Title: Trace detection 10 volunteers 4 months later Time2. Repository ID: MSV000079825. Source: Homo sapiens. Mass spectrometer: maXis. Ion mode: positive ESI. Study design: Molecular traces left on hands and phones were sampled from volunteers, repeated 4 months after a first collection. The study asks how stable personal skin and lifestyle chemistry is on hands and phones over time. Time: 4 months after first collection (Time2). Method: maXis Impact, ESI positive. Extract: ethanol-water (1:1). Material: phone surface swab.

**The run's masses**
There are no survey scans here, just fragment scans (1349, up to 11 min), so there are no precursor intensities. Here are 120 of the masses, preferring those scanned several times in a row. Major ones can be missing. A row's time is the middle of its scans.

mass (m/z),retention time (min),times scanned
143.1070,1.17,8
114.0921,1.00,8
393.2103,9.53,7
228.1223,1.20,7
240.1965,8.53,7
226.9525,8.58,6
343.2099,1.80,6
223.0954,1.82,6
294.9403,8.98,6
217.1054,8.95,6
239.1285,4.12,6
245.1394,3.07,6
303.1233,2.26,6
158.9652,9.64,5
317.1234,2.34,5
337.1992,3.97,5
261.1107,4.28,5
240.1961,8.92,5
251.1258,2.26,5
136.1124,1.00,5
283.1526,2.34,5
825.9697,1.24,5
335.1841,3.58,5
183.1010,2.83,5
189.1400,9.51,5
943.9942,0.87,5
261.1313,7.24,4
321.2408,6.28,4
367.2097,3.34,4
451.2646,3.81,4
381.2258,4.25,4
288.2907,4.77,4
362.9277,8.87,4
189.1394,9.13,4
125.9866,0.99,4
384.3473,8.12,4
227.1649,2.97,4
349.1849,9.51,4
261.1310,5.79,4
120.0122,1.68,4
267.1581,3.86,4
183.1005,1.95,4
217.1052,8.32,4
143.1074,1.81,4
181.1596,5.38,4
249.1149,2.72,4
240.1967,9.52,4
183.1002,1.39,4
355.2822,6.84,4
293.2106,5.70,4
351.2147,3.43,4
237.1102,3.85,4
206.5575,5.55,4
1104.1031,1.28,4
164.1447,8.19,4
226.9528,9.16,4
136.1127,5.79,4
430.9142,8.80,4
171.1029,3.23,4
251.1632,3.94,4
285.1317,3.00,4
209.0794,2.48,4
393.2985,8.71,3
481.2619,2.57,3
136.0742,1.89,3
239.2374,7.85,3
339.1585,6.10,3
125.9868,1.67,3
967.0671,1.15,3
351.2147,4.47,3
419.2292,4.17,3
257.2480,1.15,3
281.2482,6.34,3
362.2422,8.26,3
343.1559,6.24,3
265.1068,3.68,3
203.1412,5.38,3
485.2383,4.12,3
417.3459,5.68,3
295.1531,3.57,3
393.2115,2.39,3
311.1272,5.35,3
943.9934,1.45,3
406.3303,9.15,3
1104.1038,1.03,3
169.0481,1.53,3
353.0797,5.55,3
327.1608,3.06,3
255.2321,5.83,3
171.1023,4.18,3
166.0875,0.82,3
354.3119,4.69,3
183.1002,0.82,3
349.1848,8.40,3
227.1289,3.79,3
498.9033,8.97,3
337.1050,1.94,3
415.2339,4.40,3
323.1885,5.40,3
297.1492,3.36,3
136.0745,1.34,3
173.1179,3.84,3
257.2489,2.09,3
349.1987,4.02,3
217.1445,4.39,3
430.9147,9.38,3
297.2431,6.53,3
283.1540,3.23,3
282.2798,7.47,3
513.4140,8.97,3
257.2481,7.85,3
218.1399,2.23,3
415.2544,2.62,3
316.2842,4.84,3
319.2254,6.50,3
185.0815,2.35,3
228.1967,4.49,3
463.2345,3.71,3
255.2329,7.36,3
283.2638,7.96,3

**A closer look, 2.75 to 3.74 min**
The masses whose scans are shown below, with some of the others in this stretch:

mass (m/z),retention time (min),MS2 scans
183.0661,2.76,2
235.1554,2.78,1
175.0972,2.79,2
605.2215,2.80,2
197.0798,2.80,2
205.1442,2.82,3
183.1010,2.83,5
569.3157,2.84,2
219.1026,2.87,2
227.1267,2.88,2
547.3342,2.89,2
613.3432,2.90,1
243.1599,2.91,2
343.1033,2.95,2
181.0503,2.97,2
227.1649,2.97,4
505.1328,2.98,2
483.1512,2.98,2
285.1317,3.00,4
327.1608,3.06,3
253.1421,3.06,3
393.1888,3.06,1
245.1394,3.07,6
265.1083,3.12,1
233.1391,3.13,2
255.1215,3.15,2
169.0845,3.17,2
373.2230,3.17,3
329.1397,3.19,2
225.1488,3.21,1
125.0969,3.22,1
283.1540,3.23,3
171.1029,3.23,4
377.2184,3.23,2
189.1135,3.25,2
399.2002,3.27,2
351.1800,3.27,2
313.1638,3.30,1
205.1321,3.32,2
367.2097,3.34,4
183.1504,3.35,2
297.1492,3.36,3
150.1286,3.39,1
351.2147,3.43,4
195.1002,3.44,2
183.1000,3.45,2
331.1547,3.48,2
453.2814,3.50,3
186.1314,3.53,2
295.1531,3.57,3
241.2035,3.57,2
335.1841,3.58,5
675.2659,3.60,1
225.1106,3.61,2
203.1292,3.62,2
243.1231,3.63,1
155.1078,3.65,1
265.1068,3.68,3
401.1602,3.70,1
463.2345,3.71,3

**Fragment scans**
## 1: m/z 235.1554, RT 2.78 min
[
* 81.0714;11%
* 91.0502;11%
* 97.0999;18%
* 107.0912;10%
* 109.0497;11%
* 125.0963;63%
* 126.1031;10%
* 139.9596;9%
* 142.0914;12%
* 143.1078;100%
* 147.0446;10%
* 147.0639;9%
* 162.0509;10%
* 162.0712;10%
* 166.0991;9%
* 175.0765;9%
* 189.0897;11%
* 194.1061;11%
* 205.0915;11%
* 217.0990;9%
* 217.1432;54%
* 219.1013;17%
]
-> Ion formula probably C11H23O5+.
Peaks:
81.0714 C6H9+
97.0999 C7H13+
109.0497 C3H9O4+
125.0963 C8H13O+
143.1078 C8H15O2+ (C3H8O3 lost)
147.0639 C6H11O4+ (C5H12O lost)
217.1432 C11H21O4+ (H2O lost)

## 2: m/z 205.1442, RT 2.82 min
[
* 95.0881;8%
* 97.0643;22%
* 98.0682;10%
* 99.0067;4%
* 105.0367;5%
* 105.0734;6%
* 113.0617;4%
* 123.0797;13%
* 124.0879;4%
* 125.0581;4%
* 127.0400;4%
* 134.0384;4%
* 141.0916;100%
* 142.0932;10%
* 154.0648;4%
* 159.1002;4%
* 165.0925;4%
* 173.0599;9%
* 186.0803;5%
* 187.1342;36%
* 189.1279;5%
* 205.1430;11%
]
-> C10H21O4+; most likely C10H20O4 as [M+H]+. No structure assigned.
Peaks:
97.0643 C6H9O+
123.0797 C8H11O+
125.0581 C7H9O2+
141.0916 C8H13O2+
159.1002 C8H15O3+ (C2H6O lost)
187.1342 C10H19O3+ (H2O lost)
205.1430 precursor

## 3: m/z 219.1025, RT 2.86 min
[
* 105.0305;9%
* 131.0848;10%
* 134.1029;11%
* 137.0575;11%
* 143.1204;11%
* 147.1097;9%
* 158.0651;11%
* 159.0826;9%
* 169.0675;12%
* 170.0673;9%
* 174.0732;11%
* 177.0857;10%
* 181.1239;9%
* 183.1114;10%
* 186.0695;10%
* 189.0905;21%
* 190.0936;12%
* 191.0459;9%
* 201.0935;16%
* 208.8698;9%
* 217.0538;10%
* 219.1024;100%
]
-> Ion formula probably C13H15O3+.

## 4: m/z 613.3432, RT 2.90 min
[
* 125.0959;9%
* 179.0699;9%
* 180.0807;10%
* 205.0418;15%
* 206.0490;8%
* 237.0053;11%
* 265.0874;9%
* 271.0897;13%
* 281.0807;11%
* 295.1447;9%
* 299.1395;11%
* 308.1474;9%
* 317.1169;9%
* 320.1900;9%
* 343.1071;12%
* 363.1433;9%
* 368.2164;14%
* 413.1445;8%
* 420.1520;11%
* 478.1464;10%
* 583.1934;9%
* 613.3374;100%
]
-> Ion formula probably C26H54NaO14+. Another ion of the same compound would help confirm this.

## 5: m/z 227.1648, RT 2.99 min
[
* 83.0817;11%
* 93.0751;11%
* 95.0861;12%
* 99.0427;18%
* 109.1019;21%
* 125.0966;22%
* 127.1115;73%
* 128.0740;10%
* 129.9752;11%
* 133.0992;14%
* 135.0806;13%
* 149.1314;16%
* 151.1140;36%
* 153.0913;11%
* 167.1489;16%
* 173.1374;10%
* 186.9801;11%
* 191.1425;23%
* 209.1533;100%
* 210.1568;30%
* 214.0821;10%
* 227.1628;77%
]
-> The ion is C13H23O3+.
Peaks:
95.0861 C7H11+
99.0427 C5H7O2+
109.1019 C8H13+
125.0966 C8H13O+
127.1115 C8H15O+
133.0992 C10H13+
149.1314 C11H17+ (C2H6O3 lost)
153.0913 C9H13O2+ (C4H10O lost)
191.1425 C13H19O+ (2 H2O lost)
209.1533 C13H21O2+ (H2O lost)
227.1628 precursor

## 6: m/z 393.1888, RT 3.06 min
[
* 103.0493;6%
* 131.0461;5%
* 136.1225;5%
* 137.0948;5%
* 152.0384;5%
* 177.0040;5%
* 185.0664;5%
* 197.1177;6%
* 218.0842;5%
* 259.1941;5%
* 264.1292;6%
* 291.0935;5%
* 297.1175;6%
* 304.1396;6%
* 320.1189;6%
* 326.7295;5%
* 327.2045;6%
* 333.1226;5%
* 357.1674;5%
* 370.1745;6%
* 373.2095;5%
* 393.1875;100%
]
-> Ion formula probably C19H30NaO7+. Another ion of the same compound would help confirm this.

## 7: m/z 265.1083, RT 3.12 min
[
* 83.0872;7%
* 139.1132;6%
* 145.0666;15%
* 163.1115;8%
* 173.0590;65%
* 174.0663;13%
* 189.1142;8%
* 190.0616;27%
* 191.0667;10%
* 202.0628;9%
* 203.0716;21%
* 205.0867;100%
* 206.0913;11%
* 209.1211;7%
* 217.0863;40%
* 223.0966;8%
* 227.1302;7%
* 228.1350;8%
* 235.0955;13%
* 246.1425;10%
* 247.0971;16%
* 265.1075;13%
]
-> The ion is C14H17O5+.
Peaks:
83.0872 C6H11+
163.1115 C11H15O+
173.0590 C11H9O2+ (C3H8O3 lost)
203.0716 C12H11O3+ (C2H6O2 lost)
205.0867 C12H13O3+ (C2H4O2 lost)
217.0863 C13H13O3+ (CH4O2 lost)
223.0966 C12H15O4+ (C2H2O lost)
235.0955 C13H15O4+ (CH2O lost)
247.0971 C14H15O4+ (H2O lost)
265.1075 precursor
Ranked candidates for C14H16O5 [M+H]+:
COC(=O)C=CC=Cc1cc(OC)c(O)c(OC)c1 (0.13)
other (0.87)

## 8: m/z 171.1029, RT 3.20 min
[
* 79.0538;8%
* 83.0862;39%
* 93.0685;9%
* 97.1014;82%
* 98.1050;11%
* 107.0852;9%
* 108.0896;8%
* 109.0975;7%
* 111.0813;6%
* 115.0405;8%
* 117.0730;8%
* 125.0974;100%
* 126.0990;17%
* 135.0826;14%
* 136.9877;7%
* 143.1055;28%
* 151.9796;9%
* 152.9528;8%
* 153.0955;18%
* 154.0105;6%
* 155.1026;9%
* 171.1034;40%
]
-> The ion is C9H15O3+.
Peaks:
79.0538 C6H7+ (C3H8O3 lost)
83.0862 C6H11+ (C3H4O3 lost)
93.0685 C7H9+ (C2H6O3 lost)
97.1014 C7H13+ (C2H2O3 lost)
107.0852 C8H11+ (CH2O2 + H2O lost)
111.0813 C7H11O+ (C2H4O2 lost)
115.0405 C5H7O3+ (C4H8 lost)
125.0974 C8H13O+ (CH2O2 lost)
143.1055 C8H15O2+ (CO lost)
171.1034 precursor
Ranked candidates for C9H14O3 [M+H]+:
3-butyl-3-methyloxolane-2,5-dione, CCCCC1(C)CC(=O)OC1=O (0.06)
4-butyloxane-2,6-dione, CCCCC1CC(=O)OC(=O)C1 (0.04)
other (0.90)

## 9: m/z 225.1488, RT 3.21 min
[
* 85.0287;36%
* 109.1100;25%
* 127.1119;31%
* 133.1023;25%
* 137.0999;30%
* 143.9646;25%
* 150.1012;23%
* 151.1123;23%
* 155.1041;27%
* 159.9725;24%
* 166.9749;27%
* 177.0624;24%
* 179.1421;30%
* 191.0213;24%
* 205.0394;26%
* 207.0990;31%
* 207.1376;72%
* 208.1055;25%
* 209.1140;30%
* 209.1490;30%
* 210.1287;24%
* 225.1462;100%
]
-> Ion formula probably C13H21O3+. Much of the strong signal is not assigned to this ion.

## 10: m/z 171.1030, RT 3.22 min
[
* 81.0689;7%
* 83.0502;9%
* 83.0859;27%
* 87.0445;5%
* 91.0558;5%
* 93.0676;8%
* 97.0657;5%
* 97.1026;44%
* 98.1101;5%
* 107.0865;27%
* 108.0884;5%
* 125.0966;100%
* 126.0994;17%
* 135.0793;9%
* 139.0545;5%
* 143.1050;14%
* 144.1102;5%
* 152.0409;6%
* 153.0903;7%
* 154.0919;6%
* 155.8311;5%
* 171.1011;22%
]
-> The ion is C9H15O3+.
Peaks:
81.0689 C6H9+ (C3H6O3 lost)
83.0502 C5H7O+ (C4H8O2 lost)
83.0859 C6H11+ (C3H4O3 lost)
87.0445 C4H7O2+ (C5H8O lost)
91.0558 C7H7+
97.0657 C6H9O+ (C3H6O2 lost)
97.1026 C7H13+ (C2H2O3 lost)
107.0865 C8H11+ (CH2O2 + H2O lost)
125.0966 C8H13O+ (CH2O2 lost)
135.0793 C9H11O+ (2 H2O lost)
143.1050 C8H15O2+ (CO lost)
153.0903 C9H13O2+ (H2O lost)
171.1011 precursor
Ranked candidates for C9H14O3 [M+H]+:
3-butyl-3-methyloxolane-2,5-dione, CCCCC1(C)CC(=O)OC1=O (0.05)
3,3,4,4-tetramethyloxane-2,6-dione, CC1(C)CC(=O)OC(=O)C1(C)C (0.05)
3-methyl-3-propyloxane-2,6-dione, CCCC1(C)CCC(=O)OC1=O (0.03)
other (0.87)

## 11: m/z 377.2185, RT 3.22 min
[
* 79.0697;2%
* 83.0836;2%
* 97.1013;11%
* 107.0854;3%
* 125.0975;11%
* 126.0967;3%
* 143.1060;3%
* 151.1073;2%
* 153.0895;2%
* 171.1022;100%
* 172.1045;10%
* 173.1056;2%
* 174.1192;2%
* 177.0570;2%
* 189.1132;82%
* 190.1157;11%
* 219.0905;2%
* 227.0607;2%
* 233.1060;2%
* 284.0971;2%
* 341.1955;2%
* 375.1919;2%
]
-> The ion is C18H33O8+. Likely class: Fatty Acyls.
Peaks:
97.1013 C7H13+
125.0975 C8H13O+
171.1022 C9H15O3+
189.1132 C9H17O4+

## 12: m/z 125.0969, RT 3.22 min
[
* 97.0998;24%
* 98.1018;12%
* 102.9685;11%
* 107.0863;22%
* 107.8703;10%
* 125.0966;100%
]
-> The ion is C8H13O+.
Peaks:
97.0998 C7H13+ (CO lost)
107.0863 C8H11+ (H2O lost)
125.0966 precursor
Ranked candidates for C8H12O [M+H]+:
3,4,5-trimethyl-2-cyclopenten-1-one, CC1=CC(=O)C(C)C1C (0.07)
3,4,4-Trimethyl-2-cyclopenten-1-one, CC1=CC(=O)CC1(C)C (0.06)
2,3,4-trimethylcyclopent-2-en-1-one, CC1=C(C)C(C)CC1=O (0.03)
other (0.84)

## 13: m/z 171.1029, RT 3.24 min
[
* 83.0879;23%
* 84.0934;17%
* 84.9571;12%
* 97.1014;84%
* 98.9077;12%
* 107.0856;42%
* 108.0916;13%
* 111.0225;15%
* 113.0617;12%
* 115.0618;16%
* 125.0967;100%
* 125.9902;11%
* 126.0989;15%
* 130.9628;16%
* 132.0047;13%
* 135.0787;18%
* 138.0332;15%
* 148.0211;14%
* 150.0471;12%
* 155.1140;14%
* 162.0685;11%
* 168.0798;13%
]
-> The ion is C9H15O3+.
Peaks:
97.1014 C7H13+ (C2H2O3 lost)
107.0856 C8H11+ (CH2O2 + H2O lost)
125.0967 C8H13O+ (CH2O2 lost)
135.0787 C9H11O+ (2 H2O lost)

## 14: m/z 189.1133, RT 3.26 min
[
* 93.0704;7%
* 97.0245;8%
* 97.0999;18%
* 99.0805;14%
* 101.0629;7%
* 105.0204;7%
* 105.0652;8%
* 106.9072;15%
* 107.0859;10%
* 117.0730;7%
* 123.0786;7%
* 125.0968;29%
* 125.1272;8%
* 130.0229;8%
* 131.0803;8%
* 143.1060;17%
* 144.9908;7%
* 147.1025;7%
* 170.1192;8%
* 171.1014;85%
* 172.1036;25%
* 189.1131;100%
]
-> The ion is C9H17O4+.
Peaks:
93.0704 C7H9+
97.0999 C7H13+ (C2H4O4 lost)
99.0805 C6H11O+ (C3H6O3 lost)
107.0859 C8H11+
123.0786 C8H11O+
125.0968 C8H13O+ (CH2O2 + H2O lost)
143.1060 C8H15O2+ (CH2O2 lost)
147.1025 C7H15O3+ (C2H2O lost)
171.1014 C9H15O3+ (H2O lost)
189.1131 precursor
Ranked candidates for C9H16O4 [M+H]+:
Azelaic acid, O=C(O)CCCCCCCC(=O)O (0.24)
other (0.76)

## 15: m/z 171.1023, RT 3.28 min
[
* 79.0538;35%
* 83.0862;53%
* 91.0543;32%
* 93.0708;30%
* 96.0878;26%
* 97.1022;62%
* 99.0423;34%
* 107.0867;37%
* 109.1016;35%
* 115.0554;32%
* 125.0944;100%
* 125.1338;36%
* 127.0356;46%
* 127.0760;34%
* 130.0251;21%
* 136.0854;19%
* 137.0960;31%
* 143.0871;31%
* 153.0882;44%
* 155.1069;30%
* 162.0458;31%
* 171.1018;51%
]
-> The ion is C9H15O3+.
Peaks:
79.0538 C6H7+ (C3H8O3 lost)
83.0862 C6H11+ (C3H4O3 lost)
91.0543 C7H7+
93.0708 C7H9+ (C2H6O3 lost)
97.1022 C7H13+ (C2H2O3 lost)
99.0423 C5H7O2+ (C4H8O lost)
107.0867 C8H11+ (CH2O2 + H2O lost)
109.1016 C8H13+ (CH2O3 lost)
125.0944 C8H13O+ (CH2O2 lost)
127.0760 C7H11O2+ (C2H4O lost)
171.1018 precursor

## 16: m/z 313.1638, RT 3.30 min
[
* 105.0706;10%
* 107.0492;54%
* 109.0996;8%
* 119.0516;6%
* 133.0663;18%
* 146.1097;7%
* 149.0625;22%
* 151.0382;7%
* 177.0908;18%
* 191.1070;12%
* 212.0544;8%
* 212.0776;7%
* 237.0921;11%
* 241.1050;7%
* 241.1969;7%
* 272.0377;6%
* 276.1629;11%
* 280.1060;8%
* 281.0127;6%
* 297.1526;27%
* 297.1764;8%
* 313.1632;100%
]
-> Ion formula probably C14H26NaO6+. Another ion of the same compound would help confirm this.

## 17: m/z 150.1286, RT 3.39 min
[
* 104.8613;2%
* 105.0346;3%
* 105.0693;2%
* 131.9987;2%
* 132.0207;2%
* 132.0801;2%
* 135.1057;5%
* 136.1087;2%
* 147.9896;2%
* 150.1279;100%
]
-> Ion formula probably C10H16N+.

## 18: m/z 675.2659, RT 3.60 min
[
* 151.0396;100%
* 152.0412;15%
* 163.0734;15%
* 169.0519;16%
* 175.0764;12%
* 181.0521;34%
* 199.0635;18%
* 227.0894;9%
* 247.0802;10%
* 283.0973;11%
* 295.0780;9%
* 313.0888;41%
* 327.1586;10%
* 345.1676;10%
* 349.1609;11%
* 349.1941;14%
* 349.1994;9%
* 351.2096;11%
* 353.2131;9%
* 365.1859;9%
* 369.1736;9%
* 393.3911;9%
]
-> Ion formula probably C34H43O14+.
Peaks:
151.0396 C8H7O3+
163.0734 C10H11O2+
175.0764 C11H11O2+
227.0894 C11H15O5+
247.0802 C10H15O7+
283.0973 C17H15O4+
327.1586 C20H23O4+
345.1676 C20H25O5+
349.1941 C27H25+
349.1994 C20H29O5+
351.2096 C27H27+
365.1859 C27H25O+
Ranked candidates for C34H42O14 [M+H]+:
COc1cc(CC(CO)C(CO)Cc2ccc(OC3OC(COC(=O)c4ccc(O)c(OC)c4)C(O)C(O)C3O)c(OC)c2)ccc1O (0.15)
other (0.85)

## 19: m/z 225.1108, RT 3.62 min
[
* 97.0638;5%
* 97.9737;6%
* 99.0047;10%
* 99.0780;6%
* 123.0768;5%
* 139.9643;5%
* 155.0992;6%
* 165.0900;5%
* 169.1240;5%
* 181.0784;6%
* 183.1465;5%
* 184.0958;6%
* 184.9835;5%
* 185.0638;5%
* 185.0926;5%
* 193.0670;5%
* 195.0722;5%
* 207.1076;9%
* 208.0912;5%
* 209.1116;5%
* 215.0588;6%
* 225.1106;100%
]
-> The ion is C10H18NaO4+. Another ion of the same compound would help confirm this.

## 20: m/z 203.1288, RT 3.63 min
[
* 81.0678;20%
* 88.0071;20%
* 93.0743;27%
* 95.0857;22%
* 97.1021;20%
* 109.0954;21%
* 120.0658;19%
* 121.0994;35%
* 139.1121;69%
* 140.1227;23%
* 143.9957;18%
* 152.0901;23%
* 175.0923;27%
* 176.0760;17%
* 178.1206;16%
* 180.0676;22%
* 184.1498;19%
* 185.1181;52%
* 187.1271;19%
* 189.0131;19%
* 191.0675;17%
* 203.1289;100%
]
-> Ion formula probably C10H19O4+.

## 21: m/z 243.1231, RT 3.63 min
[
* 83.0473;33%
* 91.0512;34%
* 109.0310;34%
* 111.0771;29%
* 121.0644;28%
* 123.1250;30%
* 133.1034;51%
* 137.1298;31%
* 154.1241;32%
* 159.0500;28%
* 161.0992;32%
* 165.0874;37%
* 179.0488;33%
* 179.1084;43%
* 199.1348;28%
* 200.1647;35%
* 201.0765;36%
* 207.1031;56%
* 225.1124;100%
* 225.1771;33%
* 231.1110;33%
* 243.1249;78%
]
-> Ion formula probably C12H19O5+. Much of the strong signal is not assigned to this ion.

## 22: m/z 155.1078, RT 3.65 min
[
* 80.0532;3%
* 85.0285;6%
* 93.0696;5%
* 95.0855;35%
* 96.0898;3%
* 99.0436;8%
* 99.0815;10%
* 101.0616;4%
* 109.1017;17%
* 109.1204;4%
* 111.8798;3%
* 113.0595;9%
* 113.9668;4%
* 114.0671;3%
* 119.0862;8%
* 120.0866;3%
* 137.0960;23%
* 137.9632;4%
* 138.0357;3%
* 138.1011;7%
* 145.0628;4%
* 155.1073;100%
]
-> C9H15O2+; most likely C9H14O2 as [M+H]+. No structure assigned.
Peaks:
85.0285 C4H5O2+ (C5H10 lost)
93.0696 C7H9+ (C2H6O2 lost)
95.0855 C7H11+ (C2H4O2 lost)
99.0436 C5H7O2+ (C4H8 lost)
99.0815 C6H11O+ (C3H4O lost)
109.1017 C8H13+ (CH2O2 lost)
113.0595 C6H9O2+ (C3H6 lost)
119.0862 C9H11+ (2 H2O lost)
137.0960 C9H13O+ (H2O lost)
155.1073 precursor
Ranked candidates for C9H14O2 [M+H]+:
5-pent-1-enyloxolan-2-one, CCCC=CC1CCC(=O)O1 (0.13)
5-(3-methylbut-1-enyl)oxolan-2-one, CC(C)C=CC1CCC(=O)O1 (0.04)
other (0.83)

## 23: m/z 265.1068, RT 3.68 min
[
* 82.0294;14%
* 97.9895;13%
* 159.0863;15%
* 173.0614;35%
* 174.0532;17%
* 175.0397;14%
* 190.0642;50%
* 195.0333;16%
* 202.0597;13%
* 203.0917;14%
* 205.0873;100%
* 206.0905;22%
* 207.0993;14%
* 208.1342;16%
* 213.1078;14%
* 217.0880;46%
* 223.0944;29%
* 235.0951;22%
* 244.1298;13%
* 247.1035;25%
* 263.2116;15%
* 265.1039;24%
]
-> Ion formula probably C14H17O5+.

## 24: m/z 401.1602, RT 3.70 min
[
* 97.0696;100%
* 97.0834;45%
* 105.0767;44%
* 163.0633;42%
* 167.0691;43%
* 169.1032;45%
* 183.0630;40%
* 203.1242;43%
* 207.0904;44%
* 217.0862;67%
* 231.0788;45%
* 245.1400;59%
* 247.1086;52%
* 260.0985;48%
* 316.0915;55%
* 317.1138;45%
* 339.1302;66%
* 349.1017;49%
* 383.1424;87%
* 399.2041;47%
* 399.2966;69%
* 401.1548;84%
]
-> Ion formula probably C22H25O7+. A better scan would help confirm this. Much of the strong signal is not assigned to this ion.

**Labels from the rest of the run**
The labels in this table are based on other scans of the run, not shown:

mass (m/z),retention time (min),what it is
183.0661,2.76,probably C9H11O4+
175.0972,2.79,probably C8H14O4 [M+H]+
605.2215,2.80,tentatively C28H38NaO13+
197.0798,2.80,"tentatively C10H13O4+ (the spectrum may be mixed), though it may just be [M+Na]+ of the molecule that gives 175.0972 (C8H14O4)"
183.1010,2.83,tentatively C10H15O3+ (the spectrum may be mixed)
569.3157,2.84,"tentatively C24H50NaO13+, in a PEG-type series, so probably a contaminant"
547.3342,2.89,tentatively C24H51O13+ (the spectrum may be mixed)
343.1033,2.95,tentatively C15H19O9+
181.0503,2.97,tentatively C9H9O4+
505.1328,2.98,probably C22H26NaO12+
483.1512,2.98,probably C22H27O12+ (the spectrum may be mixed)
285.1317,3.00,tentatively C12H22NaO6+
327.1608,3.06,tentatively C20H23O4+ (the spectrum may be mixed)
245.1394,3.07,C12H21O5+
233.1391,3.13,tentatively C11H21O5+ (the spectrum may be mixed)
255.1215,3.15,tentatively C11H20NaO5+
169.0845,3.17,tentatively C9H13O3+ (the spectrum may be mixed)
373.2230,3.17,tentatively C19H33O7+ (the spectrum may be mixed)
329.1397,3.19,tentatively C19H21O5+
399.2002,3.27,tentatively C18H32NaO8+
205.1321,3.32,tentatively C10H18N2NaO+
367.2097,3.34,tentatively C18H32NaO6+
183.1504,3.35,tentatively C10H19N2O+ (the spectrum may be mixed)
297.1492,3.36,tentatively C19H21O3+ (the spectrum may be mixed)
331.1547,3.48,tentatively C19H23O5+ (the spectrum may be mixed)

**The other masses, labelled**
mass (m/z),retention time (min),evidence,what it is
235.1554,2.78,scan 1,tentatively C11H23O5+
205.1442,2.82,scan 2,probably C10H20O4 [M+H]+
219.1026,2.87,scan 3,tentatively C13H15O3+
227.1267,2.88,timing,probably [M+Na]+ of the molecule that gives 205.1442 (C10H20O4)
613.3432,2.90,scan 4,"tentatively C26H54NaO14+, in a PEG-type series, so probably a contaminant"
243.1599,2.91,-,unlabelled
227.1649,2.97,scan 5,C13H23O3+
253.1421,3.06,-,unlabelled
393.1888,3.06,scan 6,tentatively C19H30NaO7+
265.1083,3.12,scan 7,C14H17O5+
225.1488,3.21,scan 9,tentatively C13H21O3+ (the spectrum may be mixed)
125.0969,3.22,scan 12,C8H13O+
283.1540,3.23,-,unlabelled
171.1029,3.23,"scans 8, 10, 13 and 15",C9H15O3+
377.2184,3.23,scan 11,C18H33O8+
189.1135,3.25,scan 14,C9H17O4+
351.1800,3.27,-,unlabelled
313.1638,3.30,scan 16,tentatively C14H26NaO6+
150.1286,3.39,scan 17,tentatively C10H16N+
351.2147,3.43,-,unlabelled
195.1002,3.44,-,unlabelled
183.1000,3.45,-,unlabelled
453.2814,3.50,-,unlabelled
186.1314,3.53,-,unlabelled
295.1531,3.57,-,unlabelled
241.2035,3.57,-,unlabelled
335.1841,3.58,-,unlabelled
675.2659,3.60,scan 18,tentatively C34H43O14+
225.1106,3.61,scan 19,probably C10H18NaO4+
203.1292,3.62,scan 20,tentatively C10H19O4+
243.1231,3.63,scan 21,tentatively C12H19O5+ (the spectrum may be mixed)
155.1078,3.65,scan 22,probably C9H14O2 [M+H]+
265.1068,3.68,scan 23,tentatively C14H17O5+
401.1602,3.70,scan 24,tentatively C22H25O7+ (the spectrum may be mixed)
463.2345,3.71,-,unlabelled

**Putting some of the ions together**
- At 2.82 min, 2 masses probably come from one molecule, C10H20O4: 205.1442 [M+H]+ and 227.1267 [M+Na]+.